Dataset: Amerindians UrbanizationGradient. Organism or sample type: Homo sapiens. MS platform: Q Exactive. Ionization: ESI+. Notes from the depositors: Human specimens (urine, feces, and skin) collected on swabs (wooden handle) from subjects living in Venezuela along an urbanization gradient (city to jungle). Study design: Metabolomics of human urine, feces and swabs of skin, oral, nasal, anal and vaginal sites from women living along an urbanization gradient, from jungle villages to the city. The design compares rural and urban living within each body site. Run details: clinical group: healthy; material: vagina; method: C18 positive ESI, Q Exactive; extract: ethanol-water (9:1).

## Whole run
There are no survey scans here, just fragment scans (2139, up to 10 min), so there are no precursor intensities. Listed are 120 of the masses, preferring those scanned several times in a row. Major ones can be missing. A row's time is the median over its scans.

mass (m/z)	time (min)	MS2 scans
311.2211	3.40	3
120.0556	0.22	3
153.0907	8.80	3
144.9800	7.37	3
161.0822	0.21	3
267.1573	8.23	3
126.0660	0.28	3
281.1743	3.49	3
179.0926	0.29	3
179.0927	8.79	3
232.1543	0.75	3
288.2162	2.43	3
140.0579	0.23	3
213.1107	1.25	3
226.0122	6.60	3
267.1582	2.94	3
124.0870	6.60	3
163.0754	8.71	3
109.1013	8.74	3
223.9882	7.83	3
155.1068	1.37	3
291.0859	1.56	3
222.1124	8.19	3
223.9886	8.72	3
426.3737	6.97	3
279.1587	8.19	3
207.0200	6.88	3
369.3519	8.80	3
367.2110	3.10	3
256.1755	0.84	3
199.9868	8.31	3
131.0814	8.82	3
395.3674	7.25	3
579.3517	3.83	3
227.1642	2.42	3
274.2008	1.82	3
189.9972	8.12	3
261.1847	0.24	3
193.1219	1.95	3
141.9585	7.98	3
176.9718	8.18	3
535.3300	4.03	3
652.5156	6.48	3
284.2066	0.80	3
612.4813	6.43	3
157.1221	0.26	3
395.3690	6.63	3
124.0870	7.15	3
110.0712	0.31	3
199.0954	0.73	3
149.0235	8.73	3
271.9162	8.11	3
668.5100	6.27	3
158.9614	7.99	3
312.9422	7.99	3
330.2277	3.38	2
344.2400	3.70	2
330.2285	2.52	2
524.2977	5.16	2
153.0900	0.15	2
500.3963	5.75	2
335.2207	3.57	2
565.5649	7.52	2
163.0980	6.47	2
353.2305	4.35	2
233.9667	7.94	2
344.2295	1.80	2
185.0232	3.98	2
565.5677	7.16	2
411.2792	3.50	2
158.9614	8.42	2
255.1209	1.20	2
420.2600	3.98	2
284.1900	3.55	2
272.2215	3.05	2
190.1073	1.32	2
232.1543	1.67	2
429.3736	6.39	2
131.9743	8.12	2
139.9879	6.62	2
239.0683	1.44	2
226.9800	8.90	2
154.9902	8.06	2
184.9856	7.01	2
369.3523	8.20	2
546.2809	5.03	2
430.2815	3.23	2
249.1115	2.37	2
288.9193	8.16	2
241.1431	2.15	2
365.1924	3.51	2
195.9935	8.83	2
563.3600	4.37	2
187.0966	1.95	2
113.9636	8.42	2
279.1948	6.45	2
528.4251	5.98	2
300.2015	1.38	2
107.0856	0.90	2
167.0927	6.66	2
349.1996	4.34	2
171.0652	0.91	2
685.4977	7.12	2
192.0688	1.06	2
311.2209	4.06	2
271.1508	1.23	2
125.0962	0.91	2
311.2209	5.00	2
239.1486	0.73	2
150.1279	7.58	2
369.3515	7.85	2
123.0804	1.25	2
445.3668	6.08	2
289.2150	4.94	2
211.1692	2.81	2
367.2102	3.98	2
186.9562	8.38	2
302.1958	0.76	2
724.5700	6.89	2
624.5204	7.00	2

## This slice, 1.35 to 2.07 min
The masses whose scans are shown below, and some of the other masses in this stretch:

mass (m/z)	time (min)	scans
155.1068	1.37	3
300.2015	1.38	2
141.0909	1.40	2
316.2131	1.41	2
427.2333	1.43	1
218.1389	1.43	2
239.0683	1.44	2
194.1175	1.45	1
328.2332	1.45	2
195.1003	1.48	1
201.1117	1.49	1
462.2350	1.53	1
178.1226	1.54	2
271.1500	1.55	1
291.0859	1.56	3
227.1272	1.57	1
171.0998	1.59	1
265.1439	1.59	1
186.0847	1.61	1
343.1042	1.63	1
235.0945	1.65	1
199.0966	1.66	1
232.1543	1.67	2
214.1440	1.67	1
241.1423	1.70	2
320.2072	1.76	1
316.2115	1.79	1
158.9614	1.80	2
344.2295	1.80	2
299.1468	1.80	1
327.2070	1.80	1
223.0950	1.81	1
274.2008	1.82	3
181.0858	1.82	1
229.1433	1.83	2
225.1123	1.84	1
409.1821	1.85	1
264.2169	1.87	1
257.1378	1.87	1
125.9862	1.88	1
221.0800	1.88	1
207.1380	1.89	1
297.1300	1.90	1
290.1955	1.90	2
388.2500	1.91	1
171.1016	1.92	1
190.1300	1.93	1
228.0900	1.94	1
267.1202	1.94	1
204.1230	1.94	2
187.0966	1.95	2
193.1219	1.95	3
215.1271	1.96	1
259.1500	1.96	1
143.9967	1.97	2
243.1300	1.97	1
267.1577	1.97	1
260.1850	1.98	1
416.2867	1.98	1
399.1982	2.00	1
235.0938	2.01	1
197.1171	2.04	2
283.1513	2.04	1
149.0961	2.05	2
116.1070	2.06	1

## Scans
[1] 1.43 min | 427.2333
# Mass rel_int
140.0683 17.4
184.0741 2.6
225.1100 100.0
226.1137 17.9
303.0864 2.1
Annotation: Tentative composition C20H36NaO8+.
Peak assignments: 225.1100: C10H18NaO4+

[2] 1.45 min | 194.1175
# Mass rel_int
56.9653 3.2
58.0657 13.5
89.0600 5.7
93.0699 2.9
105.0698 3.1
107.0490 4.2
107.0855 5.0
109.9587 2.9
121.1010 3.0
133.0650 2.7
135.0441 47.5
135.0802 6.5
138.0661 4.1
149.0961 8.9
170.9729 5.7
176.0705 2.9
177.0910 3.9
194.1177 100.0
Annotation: Composition C11H16NO2+; not identified further.
Peak assignments: 194.1177: precursor; 177.0910: C11H13O2+ (loss of NH3); 149.0961: C10H13O+ (loss of CH3NO); 135.0802: C9H11O+ (loss of C2H5NO); 135.0441: C8H7O2+ (loss of C3H9N); 133.0650: C9H9O+ (loss of C2H7NO); 107.0855: C8H11+ (loss of C3H5NO2); 107.0490: C7H7O+ (loss of C4H9NO); 105.0698: C8H9+ (loss of C3H7NO2); 93.0699: C7H9+

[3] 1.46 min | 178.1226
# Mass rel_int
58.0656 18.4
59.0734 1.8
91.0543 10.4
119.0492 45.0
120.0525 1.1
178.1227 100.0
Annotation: Composition C11H16NO+; not identified further. Class: Benzene and substituted derivatives.
Peak assignments: 178.1227: precursor; 119.0492: C8H7O+ (loss of C3H9N); 91.0543: C7H7+ (loss of C4H9NO); 58.0656: C3H8N+
Chance of each structure for C11H16NO [M]+: 0.31 (3-formylphenyl)methyl-trimethylazanium, C[N+](C)(C)Cc1cccc(C=O)c1; 0.27 (2-formylphenyl)methyl-trimethylazanium, C[N+](C)(C)Cc1ccccc1C=O; 0.16 trimethyl(phenacyl)azanium, C[N+](C)(C)CC(=O)c1ccccc1; 0.04 (4-formylphenyl)methyl-trimethylazanium, C[N+](C)(C)Cc1ccc(C=O)cc1; 0.22 other

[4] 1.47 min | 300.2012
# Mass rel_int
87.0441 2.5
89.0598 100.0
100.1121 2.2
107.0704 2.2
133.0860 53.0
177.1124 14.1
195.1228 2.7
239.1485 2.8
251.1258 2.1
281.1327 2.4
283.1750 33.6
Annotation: [M+NH4]+ of C12H26O7: Hexaethylene glycol, OCCOCCOCCOCCOCCOCCO. Class: Organooxygen compounds.
Peak assignments: 283.1750: C12H27O7+ (loss of NH3); 89.0598: C4H9O2+ (*CCOCCO)
Chance of each structure for C12H26O7 [M+NH4]+: 0.94 Hexaethylene glycol, OCCOCCOCCOCCOCCOCCO; 0.06 other

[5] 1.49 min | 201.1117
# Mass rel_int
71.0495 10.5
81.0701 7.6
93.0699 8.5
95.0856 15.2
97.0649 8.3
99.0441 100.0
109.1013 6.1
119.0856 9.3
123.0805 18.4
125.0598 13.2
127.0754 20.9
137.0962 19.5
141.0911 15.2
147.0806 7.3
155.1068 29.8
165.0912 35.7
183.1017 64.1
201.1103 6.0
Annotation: Likely formula C10H16O4 ([M+H]+, ion C10H17O4+).
Peak assignments: 201.1103: precursor; 183.1017: C10H15O3+ (loss of H2O); 165.0912: C10H13O2+ (loss of 2 H2O); 155.1068: C9H15O2+ (loss of CH2O2); 147.0806: C10H11O+ (loss of 3 H2O); 141.0911: C8H13O2+ (loss of C2H4O2); 137.0962: C9H13O+ (loss of CH2O2 + H2O); 127.0754: C7H11O2+ (loss of C3H6O2); 125.0598: C7H9O2+ (loss of C3H8O2); 119.0856: C9H11+; 109.1013: C8H13+ (loss of C2H4O4); 99.0441: C5H7O2+; 97.0649: C6H9O+; 95.0856: C7H11+; 93.0699: C7H9+; 81.0701: C6H9+; 71.0495: C4H7O+
Chance of each structure for C10H16O4 [M+H]+: 0.31 6,9-dioxo-decanoic acid, CC(=O)CCC(=O)CCCCC(=O)O; 0.69 other

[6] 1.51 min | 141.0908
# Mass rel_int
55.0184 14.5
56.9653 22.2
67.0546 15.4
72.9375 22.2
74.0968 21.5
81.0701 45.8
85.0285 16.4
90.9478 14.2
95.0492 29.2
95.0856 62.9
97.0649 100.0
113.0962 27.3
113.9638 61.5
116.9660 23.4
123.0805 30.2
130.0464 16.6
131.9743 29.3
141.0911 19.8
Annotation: Composition C8H13O2+; not identified further. May be an in-source fragment.
Peak assignments: 141.0911: precursor; 113.0962: C7H13O+ (loss of CO); 97.0649: C6H9O+ (loss of C2H4O); 95.0856: C7H11+ (loss of CH2O2); 95.0492: C6H7O+ (loss of C2H6O); 85.0285: C4H5O2+ (loss of C4H8); 81.0701: C6H9+ (loss of C2H4O2); 67.0546: C5H7+ (loss of C3H6O2); 55.0184: C3H3O+ (loss of C5H10O)

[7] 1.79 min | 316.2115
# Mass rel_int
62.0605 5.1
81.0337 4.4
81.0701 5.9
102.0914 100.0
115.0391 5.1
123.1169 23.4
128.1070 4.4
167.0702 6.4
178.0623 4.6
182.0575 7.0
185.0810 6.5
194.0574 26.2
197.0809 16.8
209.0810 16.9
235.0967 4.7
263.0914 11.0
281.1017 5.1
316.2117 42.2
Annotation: Likely formula C16H29NO5 ([M+H]+, ion C16H30NO5+).
Peak assignments: 316.2117: precursor; 185.0810: C9H13O4+; 167.0702: C9H11O3+; 128.1070: C7H14NO+; 123.1169: C9H15+; 115.0391: C5H7O3+; 102.0914: C5H12NO+; 81.0701: C6H9+; 81.0337: C5H5O+; 62.0605: C2H8NO+
Chance of each structure for C16H29NO5 [M+H]+: 0.13 COC(=O)CCC(=O)OCCN1C(C)(C)CC(O)CC1(C)C; 0.87 other

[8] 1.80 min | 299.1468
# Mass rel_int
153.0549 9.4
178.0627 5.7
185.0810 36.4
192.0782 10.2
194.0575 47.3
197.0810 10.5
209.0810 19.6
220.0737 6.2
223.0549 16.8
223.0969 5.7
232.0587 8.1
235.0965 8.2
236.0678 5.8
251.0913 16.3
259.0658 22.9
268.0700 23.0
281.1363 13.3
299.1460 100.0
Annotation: Composition C13H24NaO6+; not identified further. This scan alone may not settle the call.

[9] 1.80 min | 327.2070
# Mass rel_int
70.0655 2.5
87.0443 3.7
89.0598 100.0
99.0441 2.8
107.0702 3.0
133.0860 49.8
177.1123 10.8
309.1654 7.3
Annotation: Tentative composition C20H27N2O2+. This ion alone may not settle the call.

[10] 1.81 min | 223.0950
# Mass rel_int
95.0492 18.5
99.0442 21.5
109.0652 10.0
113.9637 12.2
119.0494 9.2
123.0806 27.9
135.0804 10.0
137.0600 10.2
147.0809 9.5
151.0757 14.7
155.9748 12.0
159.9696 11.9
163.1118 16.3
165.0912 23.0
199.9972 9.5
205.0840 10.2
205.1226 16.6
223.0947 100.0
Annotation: Tentative composition C10H16NaO4+.
Peak assignments: 223.0947: precursor; 205.0840: C10H14NaO3+ (loss of H2O); 165.0912: C10H13O2+; 151.0757: C9H11O2+; 147.0809: C10H11O+; 137.0600: C8H9O2+; 135.0804: C9H11O+; 119.0494: C8H7O+; 109.0652: C7H9O+; 99.0442: C5H7O2+; 95.0492: C6H7O+

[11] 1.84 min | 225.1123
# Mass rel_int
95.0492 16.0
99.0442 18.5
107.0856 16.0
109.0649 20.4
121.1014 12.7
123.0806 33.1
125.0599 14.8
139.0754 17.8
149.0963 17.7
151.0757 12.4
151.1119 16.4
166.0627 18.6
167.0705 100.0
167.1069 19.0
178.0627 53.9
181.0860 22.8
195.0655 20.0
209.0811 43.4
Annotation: Tentative composition C12H17O4+.
Peak assignments: 209.0811: C11H13O4+ (loss of CH4); 195.0655: C10H11O4+ (loss of C2H6); 181.0860: C10H13O3+ (loss of C2H4O); 178.0627: C10H10O3+•; 167.1069: C10H15O2+ (loss of C2H2O2); 167.0705: C9H11O3+ (loss of C3H6O); 166.0627: C9H10O3+•; 151.1119: C10H15O+ (loss of C2H2O3); 151.0757: C9H11O2+ (loss of C3H6O2); 149.0963: C10H13O+ (loss of C2H4O3); 139.0754: C8H11O2+ (loss of C4H6O2); 125.0599: C7H9O2+; 109.0649: C7H9O+; 107.0856: C8H11+; 99.0442: C5H7O2+; 95.0492: C6H7O+

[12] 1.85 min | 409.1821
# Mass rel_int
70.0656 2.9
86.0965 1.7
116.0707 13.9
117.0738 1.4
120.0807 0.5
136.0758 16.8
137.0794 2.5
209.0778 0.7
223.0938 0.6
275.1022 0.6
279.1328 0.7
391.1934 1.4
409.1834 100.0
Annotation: Candidate ion formulas, none certain: C16H29N2O10+ 0.64. Top candidate: [M+H]+ of C16H28N2O10. Under C16H29N2O10+: assigned ions: 136.0758 C8H10NO+, 116.0707 C5H10NO2+, 86.0965 C5H12N+, 70.0656 C4H8N+. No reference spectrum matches.

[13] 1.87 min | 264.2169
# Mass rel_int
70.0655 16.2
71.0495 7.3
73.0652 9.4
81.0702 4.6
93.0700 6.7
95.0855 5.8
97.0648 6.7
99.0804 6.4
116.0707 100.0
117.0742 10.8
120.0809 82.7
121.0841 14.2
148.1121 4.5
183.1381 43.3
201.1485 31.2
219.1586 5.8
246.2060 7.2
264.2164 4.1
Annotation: Tentative composition C13H30NO4+.
Peak assignments: 264.2164: precursor; 246.2060: C13H28NO3+ (loss of H2O); 219.1586: C11H23O4+ (loss of C2H7N); 201.1485: C11H21O3+; 183.1381: C11H19O2+; 99.0804: C6H11O+; 97.0648: C6H9O+; 95.0855: C7H11+; 93.0700: C7H9+; 81.0702: C6H9+; 73.0652: C4H9O+; 71.0495: C4H7O+

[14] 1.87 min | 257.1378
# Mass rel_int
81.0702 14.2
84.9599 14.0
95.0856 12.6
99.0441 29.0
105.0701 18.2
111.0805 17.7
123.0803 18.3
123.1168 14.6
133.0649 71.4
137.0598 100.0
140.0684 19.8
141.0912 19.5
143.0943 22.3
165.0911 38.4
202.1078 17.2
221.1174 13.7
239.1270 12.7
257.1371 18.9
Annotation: Likely formula C13H20O5 ([M+H]+, ion C13H21O5+).
Peak assignments: 257.1371: precursor; 239.1270: C13H19O4+ (loss of H2O); 221.1174: C13H17O3+ (loss of 2 H2O); 165.0911: C10H13O2+ (loss of C3H8O3); 141.0912: C8H13O2+; 137.0598: C8H9O2+; 133.0649: C9H9O+; 123.1168: C9H15+; 111.0805: C7H11O+; 105.0701: C8H9+; 99.0441: C5H7O2+; 95.0856: C7H11+; 81.0702: C6H9+

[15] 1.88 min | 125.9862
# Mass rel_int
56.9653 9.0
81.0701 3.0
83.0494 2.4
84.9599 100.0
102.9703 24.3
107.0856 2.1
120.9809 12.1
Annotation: Reads as calcium adduct ion (CaC3H4NO2+).

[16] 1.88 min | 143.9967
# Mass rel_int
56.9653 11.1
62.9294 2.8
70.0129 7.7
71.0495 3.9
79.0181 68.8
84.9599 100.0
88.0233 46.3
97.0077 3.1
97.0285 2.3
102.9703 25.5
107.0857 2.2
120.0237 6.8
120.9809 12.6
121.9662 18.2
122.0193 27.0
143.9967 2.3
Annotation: Reads as inorganic or metal-containing ion. This scan alone may not settle the call.

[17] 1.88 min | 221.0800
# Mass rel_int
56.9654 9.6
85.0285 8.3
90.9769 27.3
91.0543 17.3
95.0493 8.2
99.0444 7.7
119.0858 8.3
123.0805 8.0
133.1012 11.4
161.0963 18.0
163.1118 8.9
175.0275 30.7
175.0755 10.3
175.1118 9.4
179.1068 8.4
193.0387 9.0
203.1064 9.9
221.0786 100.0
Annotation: Mass differences fit CH2O2 to 175.0755. Fragments with one fitting formula: 119.0858 C9H11+, 99.0444 C5H7O2+, 95.0493 C6H7O+, 91.0543 C7H7+, 85.0285 C4H5O2+. Often a marker: 91.0543 (benzyl or tropylium); isomers are possible. No confident formula. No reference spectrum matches.

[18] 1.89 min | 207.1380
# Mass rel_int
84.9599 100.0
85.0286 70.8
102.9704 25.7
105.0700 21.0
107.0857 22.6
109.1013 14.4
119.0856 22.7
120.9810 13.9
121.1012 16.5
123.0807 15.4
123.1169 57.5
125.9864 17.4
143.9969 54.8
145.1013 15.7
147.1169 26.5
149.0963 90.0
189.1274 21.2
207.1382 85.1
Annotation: Likely formula C13H18O2 ([M+H]+, ion C13H19O2+).
Peak assignments: 207.1382: precursor; 189.1274: C13H17O+ (loss of H2O); 149.0963: C10H13O+ (loss of C3H6O); 147.1169: C11H15+ (loss of C2H4O2); 145.1013: C11H13+ (loss of C2H6O2); 123.1169: C9H15+ (loss of C4H4O2); 119.0856: C9H11+ (loss of C4H8O2); 109.1013: C8H13+ (loss of C5H6O2); 107.0857: C8H11+; 105.0700: C8H9+; 85.0286: C4H5O2+

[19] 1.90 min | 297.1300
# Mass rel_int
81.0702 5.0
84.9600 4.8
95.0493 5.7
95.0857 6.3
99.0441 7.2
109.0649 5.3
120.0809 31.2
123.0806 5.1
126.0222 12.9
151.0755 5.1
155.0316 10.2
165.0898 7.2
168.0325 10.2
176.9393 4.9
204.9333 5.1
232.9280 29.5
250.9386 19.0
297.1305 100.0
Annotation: Fragments with one fitting formula: 109.0649 C7H9O+, 99.0441 C5H7O2+, 95.0857 C7H11+, 95.0493 C6H7O+, 81.0702 C6H9+. No confident formula. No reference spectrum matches.

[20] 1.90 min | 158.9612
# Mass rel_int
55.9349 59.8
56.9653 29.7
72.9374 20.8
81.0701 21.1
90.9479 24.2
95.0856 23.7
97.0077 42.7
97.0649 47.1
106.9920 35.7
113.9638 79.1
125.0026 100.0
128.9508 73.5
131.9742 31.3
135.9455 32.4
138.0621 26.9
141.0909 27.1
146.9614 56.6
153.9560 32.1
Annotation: Reads as iron adduct ion (FeC3H5NO3+).

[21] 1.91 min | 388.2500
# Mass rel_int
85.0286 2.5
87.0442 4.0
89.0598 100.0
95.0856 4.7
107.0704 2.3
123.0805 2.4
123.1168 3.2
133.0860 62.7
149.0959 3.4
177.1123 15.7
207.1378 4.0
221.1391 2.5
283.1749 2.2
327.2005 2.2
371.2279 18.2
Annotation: Fragments with one fitting formula: 89.0598 C4H9O2+. Often a marker: 89.0598 (polyethylene glycol unit); isomers are possible. Candidate ion formulas, none certain: C20H38NO4S+ 0.13. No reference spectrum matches.

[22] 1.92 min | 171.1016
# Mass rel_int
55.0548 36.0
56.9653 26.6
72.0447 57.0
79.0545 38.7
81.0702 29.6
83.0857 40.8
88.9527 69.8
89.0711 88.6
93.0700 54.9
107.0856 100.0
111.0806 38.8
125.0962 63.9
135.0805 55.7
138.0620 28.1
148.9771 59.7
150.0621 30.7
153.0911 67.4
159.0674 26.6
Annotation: Likely formula C9H14O3 ([M+H]+, ion C9H15O3+).
Peak assignments: 153.0911: C9H13O2+ (loss of H2O); 135.0805: C9H11O+ (loss of 2 H2O); 111.0806: C7H11O+ (loss of C2H4O2); 107.0856: C8H11+ (loss of CH2O2 + H2O); 93.0700: C7H9+ (loss of C2H6O3); 83.0857: C6H11+ (loss of C3H4O3); 81.0702: C6H9+ (loss of C3H6O3); 79.0545: C6H7+ (loss of C3H8O3); 55.0548: C4H7+
Chance of each structure for C9H14O3 [M+H]+: 0.17 5-(4-oxopentyl)oxolan-2-one, CC(=O)CCCC1CCC(=O)O1; 0.04 6-(3-oxobutyl)oxan-2-one, CC(=O)CCC1CCCC(=O)O1; 0.79 other

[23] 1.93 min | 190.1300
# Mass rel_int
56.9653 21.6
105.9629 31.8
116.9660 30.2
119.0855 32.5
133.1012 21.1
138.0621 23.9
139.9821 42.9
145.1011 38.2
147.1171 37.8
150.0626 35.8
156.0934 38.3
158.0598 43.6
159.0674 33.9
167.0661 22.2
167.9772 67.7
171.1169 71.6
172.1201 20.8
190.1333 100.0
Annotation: No confident formula. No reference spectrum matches.

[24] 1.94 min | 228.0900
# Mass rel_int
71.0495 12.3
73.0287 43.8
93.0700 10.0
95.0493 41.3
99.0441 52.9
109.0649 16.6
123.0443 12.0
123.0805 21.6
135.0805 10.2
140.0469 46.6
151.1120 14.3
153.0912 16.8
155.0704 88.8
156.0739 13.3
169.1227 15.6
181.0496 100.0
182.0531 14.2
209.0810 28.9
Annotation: Fragments with one fitting formula: 151.1120 C10H15O+, 135.0805 C9H11O+, 109.0649 C7H9O+, 95.0493 C6H7O+, 93.0700 C7H9+, 71.0495 C4H7O+. No confident formula. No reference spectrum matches.

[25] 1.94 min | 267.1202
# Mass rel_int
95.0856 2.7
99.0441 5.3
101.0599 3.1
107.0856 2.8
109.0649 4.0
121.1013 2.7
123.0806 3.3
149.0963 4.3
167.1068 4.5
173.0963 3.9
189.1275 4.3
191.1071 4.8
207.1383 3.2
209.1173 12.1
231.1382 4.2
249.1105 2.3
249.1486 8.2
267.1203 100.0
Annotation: Likely formula C12H20O5 ([M+Na]+, ion C12H20NaO5+).
Peak assignments: 267.1203: precursor; 249.1105: C12H18NaO4+ (loss of H2O); 209.1173: C12H17O3+; 191.1071: C12H15O2+; 173.0963: C12H13O+; 167.1068: C10H15O2+; 149.0963: C10H13O+; 109.0649: C7H9O+; 107.0856: C8H11+; 101.0599: C5H9O2+; 99.0441: C5H7O2+; 95.0856: C7H11+

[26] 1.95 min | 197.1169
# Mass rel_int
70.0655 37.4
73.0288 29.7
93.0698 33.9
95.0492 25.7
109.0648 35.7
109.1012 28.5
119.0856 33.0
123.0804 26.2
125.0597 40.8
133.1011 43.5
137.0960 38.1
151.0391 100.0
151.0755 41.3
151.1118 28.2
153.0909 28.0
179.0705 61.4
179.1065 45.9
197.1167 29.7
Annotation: Mass differences fit H2O to 179.1065, CH2O2 to 151.1118, C2H6O to 151.0755, C2H4O2 to 137.0960. Fragments with one fitting formula: 119.0856 C9H11+, 109.1012 C8H13+, 93.0698 C7H9+, 73.0288 C3H5O2+. No confident formula. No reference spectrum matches.

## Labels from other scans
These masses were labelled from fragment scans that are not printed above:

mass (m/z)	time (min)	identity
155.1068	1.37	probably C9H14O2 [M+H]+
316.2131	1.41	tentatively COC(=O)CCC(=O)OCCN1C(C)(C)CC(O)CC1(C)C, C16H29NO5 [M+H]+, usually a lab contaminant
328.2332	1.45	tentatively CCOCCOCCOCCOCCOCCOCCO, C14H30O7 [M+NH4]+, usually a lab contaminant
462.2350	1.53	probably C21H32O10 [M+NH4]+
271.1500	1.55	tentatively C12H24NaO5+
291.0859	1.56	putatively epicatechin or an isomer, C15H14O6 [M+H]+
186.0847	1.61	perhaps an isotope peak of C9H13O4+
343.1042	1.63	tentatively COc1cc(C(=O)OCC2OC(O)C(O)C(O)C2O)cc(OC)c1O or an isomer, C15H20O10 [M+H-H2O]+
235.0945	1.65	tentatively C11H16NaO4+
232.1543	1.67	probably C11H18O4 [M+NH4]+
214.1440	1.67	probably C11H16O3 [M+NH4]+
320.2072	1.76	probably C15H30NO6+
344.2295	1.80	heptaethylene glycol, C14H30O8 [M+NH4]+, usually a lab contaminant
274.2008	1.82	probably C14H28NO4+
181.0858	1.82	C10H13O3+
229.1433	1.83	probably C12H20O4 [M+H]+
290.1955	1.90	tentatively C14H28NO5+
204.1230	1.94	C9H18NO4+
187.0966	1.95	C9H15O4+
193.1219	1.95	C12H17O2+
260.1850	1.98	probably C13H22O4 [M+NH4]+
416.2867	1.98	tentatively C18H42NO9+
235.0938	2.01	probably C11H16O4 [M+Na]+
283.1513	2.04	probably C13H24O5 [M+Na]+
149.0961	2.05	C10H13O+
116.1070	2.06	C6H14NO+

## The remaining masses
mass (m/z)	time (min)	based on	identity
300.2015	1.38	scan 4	Hexaethylene glycol, C12H26O7 [M+NH4]+, usually a lab contaminant
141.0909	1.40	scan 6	C8H13O2+
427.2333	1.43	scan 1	tentatively C20H36NaO8+
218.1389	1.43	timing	probably [M+NH4]+ of the molecule that gives 201.1117 (C10H16O4)
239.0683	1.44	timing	probably [M+K]+ of the molecule that gives 201.1117 (C10H16O4)
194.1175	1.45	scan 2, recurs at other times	C11H16NO2+ (perhaps background, or a peak's tail)
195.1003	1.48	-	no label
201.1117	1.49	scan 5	probably C10H16O4 [M+H]+
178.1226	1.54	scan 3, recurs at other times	C11H16NO+ (perhaps background, or a peak's tail)
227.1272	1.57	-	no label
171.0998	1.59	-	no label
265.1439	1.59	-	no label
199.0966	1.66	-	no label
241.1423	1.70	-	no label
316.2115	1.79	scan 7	probably C16H29NO5 [M+H]+
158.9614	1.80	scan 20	probably an iron adduct ion
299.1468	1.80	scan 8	probably C13H24NaO6+
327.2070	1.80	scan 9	tentatively C20H27N2O2+
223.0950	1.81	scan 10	tentatively C10H16NaO4+
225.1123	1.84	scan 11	tentatively C12H17O4+
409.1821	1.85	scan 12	no label
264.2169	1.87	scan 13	tentatively C13H30NO4+
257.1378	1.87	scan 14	probably C13H20O5 [M+H]+
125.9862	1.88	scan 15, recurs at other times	probably a calcium adduct ion (perhaps background, or a peak's tail)
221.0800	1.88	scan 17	no label
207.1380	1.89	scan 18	probably C13H18O2 [M+H]+
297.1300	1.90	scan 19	no label
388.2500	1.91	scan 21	no label
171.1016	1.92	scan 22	probably C9H14O3 [M+H]+
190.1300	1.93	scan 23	no label
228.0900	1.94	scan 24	no label
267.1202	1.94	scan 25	probably C12H20O5 [M+Na]+
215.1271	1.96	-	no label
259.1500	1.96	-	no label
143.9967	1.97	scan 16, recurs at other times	probably an inorganic or metal-containing ion (perhaps background, or a peak's tail)
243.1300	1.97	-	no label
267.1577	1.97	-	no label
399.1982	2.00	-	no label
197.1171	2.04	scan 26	no label

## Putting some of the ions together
- At 1.49 min, 3 masses probably come from one molecule, C10H16O4: 201.1117 [M+H]+, 218.1389 [M+NH4]+ and 239.0683 [M+K]+.